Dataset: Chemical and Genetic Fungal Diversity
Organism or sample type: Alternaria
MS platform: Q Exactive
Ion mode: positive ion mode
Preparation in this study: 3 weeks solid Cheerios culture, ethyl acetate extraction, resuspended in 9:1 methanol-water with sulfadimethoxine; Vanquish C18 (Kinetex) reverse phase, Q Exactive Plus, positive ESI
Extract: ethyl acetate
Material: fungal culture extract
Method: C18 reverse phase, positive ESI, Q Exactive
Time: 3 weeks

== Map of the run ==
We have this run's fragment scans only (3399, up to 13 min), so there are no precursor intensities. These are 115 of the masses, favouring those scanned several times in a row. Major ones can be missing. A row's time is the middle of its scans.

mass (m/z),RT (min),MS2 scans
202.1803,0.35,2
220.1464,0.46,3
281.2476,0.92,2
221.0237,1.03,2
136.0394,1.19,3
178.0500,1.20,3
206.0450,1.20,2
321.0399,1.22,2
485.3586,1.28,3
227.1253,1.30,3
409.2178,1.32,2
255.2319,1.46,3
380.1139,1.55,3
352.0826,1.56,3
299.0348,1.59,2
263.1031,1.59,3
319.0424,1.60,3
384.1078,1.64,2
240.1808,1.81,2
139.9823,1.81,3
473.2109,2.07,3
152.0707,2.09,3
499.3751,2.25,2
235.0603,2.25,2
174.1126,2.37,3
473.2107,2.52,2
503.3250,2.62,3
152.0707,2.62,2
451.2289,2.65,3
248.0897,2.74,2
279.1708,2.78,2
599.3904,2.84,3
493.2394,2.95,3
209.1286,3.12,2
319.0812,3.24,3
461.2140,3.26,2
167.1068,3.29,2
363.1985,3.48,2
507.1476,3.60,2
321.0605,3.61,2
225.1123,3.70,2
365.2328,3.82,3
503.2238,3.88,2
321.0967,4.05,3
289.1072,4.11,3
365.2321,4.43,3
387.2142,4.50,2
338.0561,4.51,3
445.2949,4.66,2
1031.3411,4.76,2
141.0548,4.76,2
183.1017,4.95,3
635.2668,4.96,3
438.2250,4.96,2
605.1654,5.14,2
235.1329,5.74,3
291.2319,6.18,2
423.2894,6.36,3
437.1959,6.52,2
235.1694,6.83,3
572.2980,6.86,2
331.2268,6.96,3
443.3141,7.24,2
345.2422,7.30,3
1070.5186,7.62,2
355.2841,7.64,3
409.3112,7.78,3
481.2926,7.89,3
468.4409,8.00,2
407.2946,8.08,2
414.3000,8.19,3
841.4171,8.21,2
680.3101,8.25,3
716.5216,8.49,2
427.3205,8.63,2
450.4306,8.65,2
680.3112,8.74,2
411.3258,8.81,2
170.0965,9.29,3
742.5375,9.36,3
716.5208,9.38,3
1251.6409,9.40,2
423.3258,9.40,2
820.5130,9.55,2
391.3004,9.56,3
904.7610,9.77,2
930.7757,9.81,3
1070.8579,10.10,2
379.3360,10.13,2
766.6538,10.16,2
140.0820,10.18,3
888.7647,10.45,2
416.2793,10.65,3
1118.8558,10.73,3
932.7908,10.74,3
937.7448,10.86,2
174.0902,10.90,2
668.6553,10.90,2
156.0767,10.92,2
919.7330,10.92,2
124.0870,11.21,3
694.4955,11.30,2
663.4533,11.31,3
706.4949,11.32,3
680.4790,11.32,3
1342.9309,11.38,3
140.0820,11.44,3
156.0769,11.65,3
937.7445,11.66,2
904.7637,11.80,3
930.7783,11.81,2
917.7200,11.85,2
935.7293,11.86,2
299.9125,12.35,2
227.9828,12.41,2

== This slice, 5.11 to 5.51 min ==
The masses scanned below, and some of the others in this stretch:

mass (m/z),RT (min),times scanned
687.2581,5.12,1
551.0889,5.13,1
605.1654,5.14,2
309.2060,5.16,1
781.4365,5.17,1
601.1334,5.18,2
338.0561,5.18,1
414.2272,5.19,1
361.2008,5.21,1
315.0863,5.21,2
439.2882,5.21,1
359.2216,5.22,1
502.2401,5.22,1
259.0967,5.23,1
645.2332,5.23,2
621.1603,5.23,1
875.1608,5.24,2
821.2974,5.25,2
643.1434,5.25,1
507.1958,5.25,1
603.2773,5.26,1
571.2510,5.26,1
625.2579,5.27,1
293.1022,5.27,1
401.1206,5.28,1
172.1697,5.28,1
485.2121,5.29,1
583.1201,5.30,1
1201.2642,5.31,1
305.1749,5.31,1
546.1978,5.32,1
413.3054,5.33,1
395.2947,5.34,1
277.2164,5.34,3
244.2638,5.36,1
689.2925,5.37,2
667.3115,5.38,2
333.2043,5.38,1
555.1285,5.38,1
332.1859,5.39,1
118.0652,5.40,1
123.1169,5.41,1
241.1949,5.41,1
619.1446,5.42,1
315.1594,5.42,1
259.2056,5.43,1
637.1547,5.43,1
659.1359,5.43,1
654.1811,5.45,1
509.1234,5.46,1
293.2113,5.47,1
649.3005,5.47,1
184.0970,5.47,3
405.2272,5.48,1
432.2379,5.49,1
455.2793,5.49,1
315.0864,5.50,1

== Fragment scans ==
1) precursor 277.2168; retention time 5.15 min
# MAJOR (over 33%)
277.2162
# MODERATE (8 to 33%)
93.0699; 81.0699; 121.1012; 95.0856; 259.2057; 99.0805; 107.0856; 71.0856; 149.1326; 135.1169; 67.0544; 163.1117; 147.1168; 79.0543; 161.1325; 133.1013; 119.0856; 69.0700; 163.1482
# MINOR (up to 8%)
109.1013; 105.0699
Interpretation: Composition C18H29O2+; not identified further.
Peaks:
  67.0544 = C5H7+
  69.0700 = C5H9+
  71.0856 = C5H11+
  79.0543 = C6H7+
  81.0699 = C6H9+
  93.0699 = C7H9+
  95.0856 = C7H11+
  99.0805 = C6H11O+
  105.0699 = C8H9+
  107.0856 = C8H11+
  109.1013 = C8H13+
  119.0856 = C9H11+
  121.1012 = C9H13+
  133.1013 = C10H13+
  135.1169 = C10H15+
  147.1168 = C11H15+
  149.1326 = C11H17+
  161.1325 = C12H17+
  163.1117 = C11H15O+
  163.1482 = C12H19+
  259.2057 = C18H27O+
  277.2162 = precursor

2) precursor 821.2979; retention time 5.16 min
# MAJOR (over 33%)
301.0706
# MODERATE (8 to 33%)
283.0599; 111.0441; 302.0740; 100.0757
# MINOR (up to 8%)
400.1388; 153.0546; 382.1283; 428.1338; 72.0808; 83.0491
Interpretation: Fragments with one fitting formula: 153.0546 C8H9O3+, 111.0441 C6H7O2+, 100.0757 C5H10NO+.

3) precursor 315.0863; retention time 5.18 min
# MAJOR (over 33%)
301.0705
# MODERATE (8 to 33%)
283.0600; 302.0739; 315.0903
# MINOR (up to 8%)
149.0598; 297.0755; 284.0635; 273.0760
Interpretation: Composition C17H15O6+; not identified further.
Peaks:
  149.0598 = C9H9O2+
  283.0600 = C16H11O5+
  297.0755 = C17H13O5+
  301.0705 = C16H13O6+

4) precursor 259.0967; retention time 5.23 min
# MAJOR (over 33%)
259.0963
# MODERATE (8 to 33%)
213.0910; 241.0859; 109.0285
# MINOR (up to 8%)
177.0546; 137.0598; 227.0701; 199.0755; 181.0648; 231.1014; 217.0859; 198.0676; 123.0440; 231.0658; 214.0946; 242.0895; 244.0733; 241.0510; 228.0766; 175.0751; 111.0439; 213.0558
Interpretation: Likely formula C15H14O4 ([M+H]+, ion C15H15O4+).
Peaks:
  109.0285 = C6H5O2+
  111.0439 = C6H7O2+
  123.0440 = C7H7O2+
  137.0598 = C8H9O2+
  175.0751 = C11H11O2+
  177.0546 = C10H9O3+
  181.0648 = C13H9O+
  198.0676 = C13H10O2+•
  199.0755 = C13H11O2+
  213.0910 = C14H13O2+
  217.0859 = C13H13O3+
  227.0701 = C14H11O3+
  231.0658 = C13H11O4+
  231.1014 = C14H15O3+
  241.0859 = C15H13O3+
  259.0963 = precursor

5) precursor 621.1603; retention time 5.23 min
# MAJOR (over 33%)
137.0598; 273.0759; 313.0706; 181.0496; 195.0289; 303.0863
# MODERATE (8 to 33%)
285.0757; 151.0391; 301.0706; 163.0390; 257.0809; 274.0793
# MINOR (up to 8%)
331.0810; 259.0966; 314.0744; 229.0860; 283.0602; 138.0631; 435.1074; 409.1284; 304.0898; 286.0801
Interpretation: Tentative formulas, best first: C32H29O13+, score 0.80. If right, neutral C32H28O13, [M+H]+. Under C32H29O13+: peaks explained: 435.1074 C24H19O8+, 409.1284 C23H21O7+, 331.0810 C17H15O7+, 313.0706 C17H13O6+, 303.0863 C16H15O6+, 301.0706 C16H13O6+, 285.0757 C16H13O5+, 283.0602 C16H11O5+, 273.0759 C15H13O5+, 259.0966 C15H15O4+, 257.0809 C15H13O4+, 229.0860 C14H13O3+, 195.0289 C9H7O5+, 181.0496 C9H9O4+, 163.0390 C9H7O3+, 151.0391 C8H7O3+, 137.0598 C8H9O2+.

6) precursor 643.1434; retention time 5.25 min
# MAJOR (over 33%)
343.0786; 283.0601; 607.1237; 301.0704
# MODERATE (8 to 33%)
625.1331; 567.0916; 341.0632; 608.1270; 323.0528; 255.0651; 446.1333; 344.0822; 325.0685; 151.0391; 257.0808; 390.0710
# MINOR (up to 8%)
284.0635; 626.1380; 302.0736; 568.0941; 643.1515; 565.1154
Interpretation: Mass differences fit H2O to 625.1331, 2 H2O to 607.1237.

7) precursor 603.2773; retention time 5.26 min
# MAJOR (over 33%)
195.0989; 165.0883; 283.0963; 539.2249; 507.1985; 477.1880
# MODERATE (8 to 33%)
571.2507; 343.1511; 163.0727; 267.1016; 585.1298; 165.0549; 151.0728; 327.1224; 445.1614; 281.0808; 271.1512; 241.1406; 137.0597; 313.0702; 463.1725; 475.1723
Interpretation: Tentative formulas, best first: C30H44NaO11+, score 0.25. Mass differences fit CH4O to 571.2507. Fragments with one fitting formula: 137.0597 C8H9O2+.

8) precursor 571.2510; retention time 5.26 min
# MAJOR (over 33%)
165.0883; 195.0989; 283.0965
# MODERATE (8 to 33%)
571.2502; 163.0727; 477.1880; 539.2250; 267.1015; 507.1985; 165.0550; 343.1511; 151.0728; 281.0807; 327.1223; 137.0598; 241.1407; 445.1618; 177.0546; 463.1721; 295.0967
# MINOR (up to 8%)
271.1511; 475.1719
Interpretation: Tentative formulas, best first: C29H40NaO10+, score 0.34. Mass differences fit CH4O to 539.2250. Fragments with one fitting formula: 137.0598 C8H9O2+.

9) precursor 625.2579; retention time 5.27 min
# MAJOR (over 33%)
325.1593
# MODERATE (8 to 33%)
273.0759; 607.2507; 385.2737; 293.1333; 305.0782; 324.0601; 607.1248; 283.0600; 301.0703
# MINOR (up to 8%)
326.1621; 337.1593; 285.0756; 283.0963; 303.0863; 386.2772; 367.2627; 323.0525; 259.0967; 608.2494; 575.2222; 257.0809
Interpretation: Tentative formulas, best first: C27H42N2NaO13+, score 0.12.

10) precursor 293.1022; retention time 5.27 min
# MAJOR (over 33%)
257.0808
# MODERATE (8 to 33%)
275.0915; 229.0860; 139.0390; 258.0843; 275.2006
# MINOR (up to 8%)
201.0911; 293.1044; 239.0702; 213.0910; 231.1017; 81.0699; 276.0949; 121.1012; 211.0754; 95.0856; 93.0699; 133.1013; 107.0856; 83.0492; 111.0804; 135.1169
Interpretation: Tentative: Altenuene (C15H16O6, [M+H]+), COc1cc(O)c2c(c1)C1=CC(O)C(O)CC1(C)OC2=O, or a close isomer.
Peaks:
  201.0911 = C13H13O2+
  211.0754 = C14H11O2+
  213.0910 = C14H13O2+
  229.0860 = C14H13O3+
  231.1017 = C14H15O3+
  239.0702 = C15H11O3+
  257.0808 = C15H13O4+
  275.0915 = C15H15O5+
  293.1044 = precursor

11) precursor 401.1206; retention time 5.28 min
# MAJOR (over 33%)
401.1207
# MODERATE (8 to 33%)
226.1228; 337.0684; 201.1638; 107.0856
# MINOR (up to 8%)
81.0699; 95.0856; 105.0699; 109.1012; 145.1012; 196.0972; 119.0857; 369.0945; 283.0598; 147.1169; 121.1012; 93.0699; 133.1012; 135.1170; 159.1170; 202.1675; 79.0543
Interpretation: Best ion formula, uncertain: C19H22NaO8+.
Peaks:
  79.0543 = C6H7+
  81.0699 = C6H9+
  93.0699 = C7H9+
  95.0856 = C7H11+
  105.0699 = C8H9+
  107.0856 = C8H11+
  109.1012 = C8H13+
  119.0857 = C9H11+
  121.1012 = C9H13+
  133.1012 = C10H13+
  135.1170 = C10H15+
  145.1012 = C11H13+
  147.1169 = C11H15+
  159.1170 = C12H15+
  201.1638 = C15H21+
  283.0598 = C16H11O5+
  369.0945 = C18H18NaO7+
  401.1207 = precursor

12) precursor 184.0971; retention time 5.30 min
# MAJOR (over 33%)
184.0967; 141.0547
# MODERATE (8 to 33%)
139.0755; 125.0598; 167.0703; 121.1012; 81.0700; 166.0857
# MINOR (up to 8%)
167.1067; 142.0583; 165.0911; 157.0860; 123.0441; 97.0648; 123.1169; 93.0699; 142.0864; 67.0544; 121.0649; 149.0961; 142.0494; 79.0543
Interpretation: Likely formula C9H13NO3 ([M+H]+, ion C9H14NO3+).
Peaks:
  67.0544 = C5H7+
  79.0543 = C6H7+
  81.0700 = C6H9+
  93.0699 = C7H9+
  97.0648 = C6H9O+
  121.0649 = C8H9O+
  123.0441 = C7H7O2+
  125.0598 = C7H9O2+
  139.0755 = C8H11O2+
  141.0547 = C7H9O3+
  142.0494 = C6H8NO3+
  142.0864 = C7H12NO2+
  157.0860 = C8H13O3+
  166.0857 = C9H12NO2+
  167.0703 = C9H11O3+
  184.0967 = precursor
Structure candidates for C9H13NO3 [M+H]+, most likely first:
  0.20 3-Aipta, CC(=O)C1=C(O)C(C(C)C)NC1=O
  0.80 something else

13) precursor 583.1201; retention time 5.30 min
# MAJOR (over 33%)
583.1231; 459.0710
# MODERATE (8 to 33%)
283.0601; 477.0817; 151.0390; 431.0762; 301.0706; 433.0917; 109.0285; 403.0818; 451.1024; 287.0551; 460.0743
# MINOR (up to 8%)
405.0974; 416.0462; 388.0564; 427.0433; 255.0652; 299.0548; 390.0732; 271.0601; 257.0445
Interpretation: Tentative formulas, best first: C19H29N4O13P2+, score 0.10. Fragments with one fitting formula: 109.0285 C6H5O2+.

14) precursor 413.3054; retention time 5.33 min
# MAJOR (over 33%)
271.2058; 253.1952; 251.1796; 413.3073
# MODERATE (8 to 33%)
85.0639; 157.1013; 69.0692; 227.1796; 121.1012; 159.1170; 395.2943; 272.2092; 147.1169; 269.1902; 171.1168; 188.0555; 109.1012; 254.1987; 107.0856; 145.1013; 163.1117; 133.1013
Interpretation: Composition C27H41O3+; not identified further.
Peaks:
  69.0692 = C5H9+
  85.0639 = C5H9O+
  107.0856 = C8H11+
  109.1012 = C8H13+
  121.1012 = C9H13+
  133.1013 = C10H13+
  145.1013 = C11H13+
  147.1169 = C11H15+
  157.1013 = C12H13+
  159.1170 = C12H15+
  163.1117 = C11H15O+
  171.1168 = C13H15+
  227.1796 = C17H23+
  251.1796 = C19H23+
  253.1952 = C19H25+
  269.1902 = C19H25O+
  271.2058 = C19H27O+
  395.2943 = C27H39O2+
  413.3073 = precursor

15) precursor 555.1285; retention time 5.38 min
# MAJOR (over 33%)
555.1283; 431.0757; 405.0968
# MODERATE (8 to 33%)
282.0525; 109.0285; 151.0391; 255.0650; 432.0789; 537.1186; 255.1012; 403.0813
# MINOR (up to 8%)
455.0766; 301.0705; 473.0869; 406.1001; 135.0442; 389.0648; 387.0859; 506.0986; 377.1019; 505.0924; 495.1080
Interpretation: Composition C31H23O10+; not identified further.
Peaks:
  109.0285 = C6H5O2+
  135.0442 = C8H7O2+
  151.0391 = C8H7O3+
  255.0650 = C15H11O4+
  255.1012 = C16H15O3+
  282.0525 = C16H10O5+•
  301.0705 = C16H13O6+
  377.1019 = C22H17O6+
  387.0859 = C23H15O6+
  389.0648 = C22H13O7+
  403.0813 = C23H15O7+
  405.0968 = C23H17O7+
  431.0757 = C24H15O8+
  455.0766 = C26H15O8+
  473.0869 = C26H17O9+
  495.1080 = C29H19O8+
  505.0924 = C30H17O8+
  537.1186 = C31H21O9+
  555.1283 = precursor

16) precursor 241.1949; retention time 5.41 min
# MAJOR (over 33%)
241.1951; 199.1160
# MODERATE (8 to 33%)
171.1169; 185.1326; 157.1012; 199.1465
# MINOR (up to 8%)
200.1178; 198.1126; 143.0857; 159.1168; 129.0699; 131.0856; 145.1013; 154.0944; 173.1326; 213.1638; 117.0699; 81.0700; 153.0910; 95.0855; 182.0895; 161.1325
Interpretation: Composition C18H25+; not identified further.
Peaks:
  81.0700 = C6H9+
  95.0855 = C7H11+
  117.0699 = C9H9+
  129.0699 = C10H9+
  131.0856 = C10H11+
  143.0857 = C11H11+
  145.1013 = C11H13+
  157.1012 = C12H13+
  159.1168 = C12H15+
  161.1325 = C12H17+
  171.1169 = C13H15+
  173.1326 = C13H17+
  185.1326 = C14H17+
  213.1638 = C16H21+
  241.1951 = precursor
Structure candidates for C18H24 [M+H]+, most likely first:
  0.07 octadeca-1,3,5,7,9,11,13-heptaene, C=CC=CC=CC=CC=CC=CC=CCCCC
  0.93 something else

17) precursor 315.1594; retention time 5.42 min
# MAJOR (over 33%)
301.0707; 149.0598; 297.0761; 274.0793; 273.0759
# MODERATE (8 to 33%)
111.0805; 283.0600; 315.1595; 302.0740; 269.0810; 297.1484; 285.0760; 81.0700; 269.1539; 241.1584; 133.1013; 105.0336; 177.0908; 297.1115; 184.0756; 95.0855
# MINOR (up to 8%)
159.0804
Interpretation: Likely formula C19H22O4 ([M+H]+, ion C19H23O4+). Some main peaks are unassigned, so the spectrum may be mixed.

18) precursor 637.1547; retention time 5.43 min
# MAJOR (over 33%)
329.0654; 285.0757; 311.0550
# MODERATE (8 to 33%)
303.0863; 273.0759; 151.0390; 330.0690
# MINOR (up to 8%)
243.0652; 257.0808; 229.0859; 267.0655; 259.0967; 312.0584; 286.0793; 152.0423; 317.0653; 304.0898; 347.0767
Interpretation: Best ion formula, uncertain: C32H29O14+. Another ion of the same compound would help confirm this.
Peaks:
  151.0390 = C8H7O3+
  229.0859 = C14H13O3+
  243.0652 = C14H11O4+
  257.0808 = C15H13O4+
  267.0655 = C16H11O4+
  273.0759 = C15H13O5+
  285.0757 = C16H13O5+
  303.0863 = C16H15O6+
  311.0550 = C17H11O6+
  329.0654 = C17H13O7+

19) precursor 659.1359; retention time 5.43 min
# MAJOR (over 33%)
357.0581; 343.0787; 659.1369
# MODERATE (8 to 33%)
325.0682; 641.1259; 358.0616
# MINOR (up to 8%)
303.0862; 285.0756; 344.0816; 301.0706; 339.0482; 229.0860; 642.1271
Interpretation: Likely formula C32H28O14 ([M+Na]+, ion C32H28NaO14+). Another ion of the same compound would help confirm this.
Peaks:
  303.0862 = C16H15O6+
  325.0682 = C16H14NaO6+
  343.0787 = C16H16NaO7+
  357.0581 = C16H14NaO8+
  641.1259 = C32H26NaO13+
  659.1369 = precursor

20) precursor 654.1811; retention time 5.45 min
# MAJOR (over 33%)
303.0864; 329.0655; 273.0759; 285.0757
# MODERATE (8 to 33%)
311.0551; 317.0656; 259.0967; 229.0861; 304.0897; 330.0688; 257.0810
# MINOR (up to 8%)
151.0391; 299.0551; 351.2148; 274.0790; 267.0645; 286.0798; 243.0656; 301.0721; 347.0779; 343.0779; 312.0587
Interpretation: Appears at about the same time as scan 19, and the two masses fit one molecule, C32H28O14, as [M+Na]+ there and [M+NH4]+ here. So this ion is probably C32H32NO14+.
Peaks:
  151.0391 = C8H7O3+
  229.0861 = C14H13O3+
  243.0656 = C14H11O4+
  257.0810 = C15H13O4+
  259.0967 = C15H15O4+
  267.0645 = C16H11O4+
  273.0759 = C15H13O5+
  285.0757 = C16H13O5+
  299.0551 = C16H11O6+
  303.0864 = C16H15O6+
  311.0551 = C17H11O6+
  317.0656 = C16H13O7+
  329.0655 = C17H13O7+

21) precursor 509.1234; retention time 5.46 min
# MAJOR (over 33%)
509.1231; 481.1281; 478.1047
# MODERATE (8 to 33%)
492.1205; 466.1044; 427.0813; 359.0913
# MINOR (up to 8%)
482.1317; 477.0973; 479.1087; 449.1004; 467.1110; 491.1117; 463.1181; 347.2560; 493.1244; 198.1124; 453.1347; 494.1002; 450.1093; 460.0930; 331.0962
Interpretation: Composition C30H21O8+; not identified further.
Peaks:
  331.0962 = C21H15O4+
  359.0913 = C22H15O5+
  427.0813 = C25H15O7+
  453.1347 = C28H21O6+
  463.1181 = C29H19O6+
  466.1044 = C28H18O7+•
  477.0973 = C29H17O7+
  478.1047 = C29H18O7+•
  481.1281 = C29H21O7+
  491.1117 = C30H19O7+
  492.1205 = C30H20O7+•
  509.1231 = precursor

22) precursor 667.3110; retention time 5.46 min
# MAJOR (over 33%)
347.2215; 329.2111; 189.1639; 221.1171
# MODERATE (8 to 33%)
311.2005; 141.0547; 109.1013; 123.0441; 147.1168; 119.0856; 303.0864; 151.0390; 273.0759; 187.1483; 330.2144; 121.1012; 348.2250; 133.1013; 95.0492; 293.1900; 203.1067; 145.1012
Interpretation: Best ion formula, uncertain: C37H47O11+.
Peaks:
  95.0492 = C6H7O+
  109.1013 = C8H13+
  119.0856 = C9H11+
  121.1012 = C9H13+
  123.0441 = C7H7O2+
  133.1013 = C10H13+
  141.0547 = C7H9O3+
  145.1012 = C11H13+
  147.1168 = C11H15+
  151.0390 = C8H7O3+
  187.1483 = C14H19+
  189.1639 = C14H21+
  203.1067 = C13H15O2+
  221.1171 = C13H17O3+
  273.0759 = C15H13O5+
  293.1900 = C21H25O+
  303.0864 = C16H15O6+
  311.2005 = C21H27O2+
  329.2111 = C21H29O3+
  347.2215 = C21H31O4+

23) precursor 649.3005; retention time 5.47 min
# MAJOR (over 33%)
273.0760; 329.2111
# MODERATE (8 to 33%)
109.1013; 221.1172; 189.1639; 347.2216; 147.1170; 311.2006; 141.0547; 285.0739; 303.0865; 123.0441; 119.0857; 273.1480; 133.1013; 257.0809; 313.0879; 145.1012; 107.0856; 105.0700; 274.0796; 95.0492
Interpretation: Tentative formulas, best first: C37H45O10+, score 0.77. If right, neutral C37H44O10, [M+H]+. Under C37H45O10+: peaks explained: 347.2216 C21H31O4+, 329.2111 C21H29O3+, 311.2006 C21H27O2+, 303.0865 C16H15O6+, 273.1480 C17H21O3+, 273.0760 C15H13O5+, 257.0809 C15H13O4+, 221.1172 C13H17O3+, 189.1639 C14H21+, 147.1170 C11H15+, 145.1012 C11H13+, 141.0547 C7H9O3+, 133.1013 C10H13+, 123.0441 C7H7O2+, 119.0857 C9H11+, 109.1013 C8H13+, 107.0856 C8H11+, 105.0700 C8H9+, 95.0492 C6H7O+.

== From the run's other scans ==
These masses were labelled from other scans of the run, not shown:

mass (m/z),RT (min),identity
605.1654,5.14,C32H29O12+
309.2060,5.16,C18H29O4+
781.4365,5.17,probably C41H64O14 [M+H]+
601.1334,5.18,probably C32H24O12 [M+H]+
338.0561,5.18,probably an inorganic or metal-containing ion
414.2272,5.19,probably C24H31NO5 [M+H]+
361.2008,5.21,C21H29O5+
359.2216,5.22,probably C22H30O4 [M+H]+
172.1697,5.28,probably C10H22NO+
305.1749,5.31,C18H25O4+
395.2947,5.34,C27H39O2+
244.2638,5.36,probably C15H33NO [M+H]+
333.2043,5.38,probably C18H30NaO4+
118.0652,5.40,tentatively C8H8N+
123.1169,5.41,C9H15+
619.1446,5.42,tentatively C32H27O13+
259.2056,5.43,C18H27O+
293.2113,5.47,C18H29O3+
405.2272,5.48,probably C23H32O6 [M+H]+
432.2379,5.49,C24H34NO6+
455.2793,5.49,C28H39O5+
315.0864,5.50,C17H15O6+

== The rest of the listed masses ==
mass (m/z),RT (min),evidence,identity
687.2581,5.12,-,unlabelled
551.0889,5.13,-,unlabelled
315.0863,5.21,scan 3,C17H15O6+
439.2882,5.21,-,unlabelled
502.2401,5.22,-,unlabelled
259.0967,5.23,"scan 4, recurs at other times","probably C15H14O4 [M+H]+ (perhaps background, or a peak's tail)"
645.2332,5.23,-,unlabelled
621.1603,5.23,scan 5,unlabelled
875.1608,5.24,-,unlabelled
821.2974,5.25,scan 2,unlabelled
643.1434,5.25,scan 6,unlabelled
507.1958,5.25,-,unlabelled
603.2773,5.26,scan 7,unlabelled
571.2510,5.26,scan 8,unlabelled
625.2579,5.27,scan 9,unlabelled
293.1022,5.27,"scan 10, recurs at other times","tentatively Altenuene or an isomer, C15H16O6 [M+H]+ (perhaps background, or a peak's tail)"
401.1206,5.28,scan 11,tentatively C19H22NaO8+
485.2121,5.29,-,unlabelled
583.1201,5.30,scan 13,unlabelled
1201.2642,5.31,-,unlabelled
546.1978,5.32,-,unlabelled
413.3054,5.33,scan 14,C27H41O3+
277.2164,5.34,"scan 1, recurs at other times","C18H29O2+ (perhaps background, or a peak's tail)"
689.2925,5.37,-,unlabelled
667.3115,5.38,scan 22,tentatively C37H47O11+
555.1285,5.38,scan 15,C31H23O10+
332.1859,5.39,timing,probably [M+NH4]+ of the molecule that gives 315.1594 (C19H22O4)
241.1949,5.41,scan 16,C18H25+
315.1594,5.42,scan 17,probably C19H22O4 [M+H]+ (the spectrum may be mixed)
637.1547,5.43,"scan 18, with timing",probably [M+H]+ of the molecule that gives 654.1811 (C32H28O14)
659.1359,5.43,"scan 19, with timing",probably [M+Na]+ of the molecule that gives 654.1811 (C32H28O14)
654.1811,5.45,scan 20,probably C32H28O14 [M+NH4]+
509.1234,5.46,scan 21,C30H21O8+
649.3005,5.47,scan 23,unlabelled
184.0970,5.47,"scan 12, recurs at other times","probably C9H13NO3 [M+H]+ (perhaps background, or a peak's tail)"

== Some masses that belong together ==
- At 5.42 min, 2 masses probably come from one molecule, C19H22O4: 315.1594 [M+H]+ and 332.1859 [M+NH4]+.
- At 5.45 min, 3 masses probably come from one molecule, C32H28O14: 654.1811 [M+NH4]+, 637.1547 [M+H]+ and 659.1359 [M+Na]+.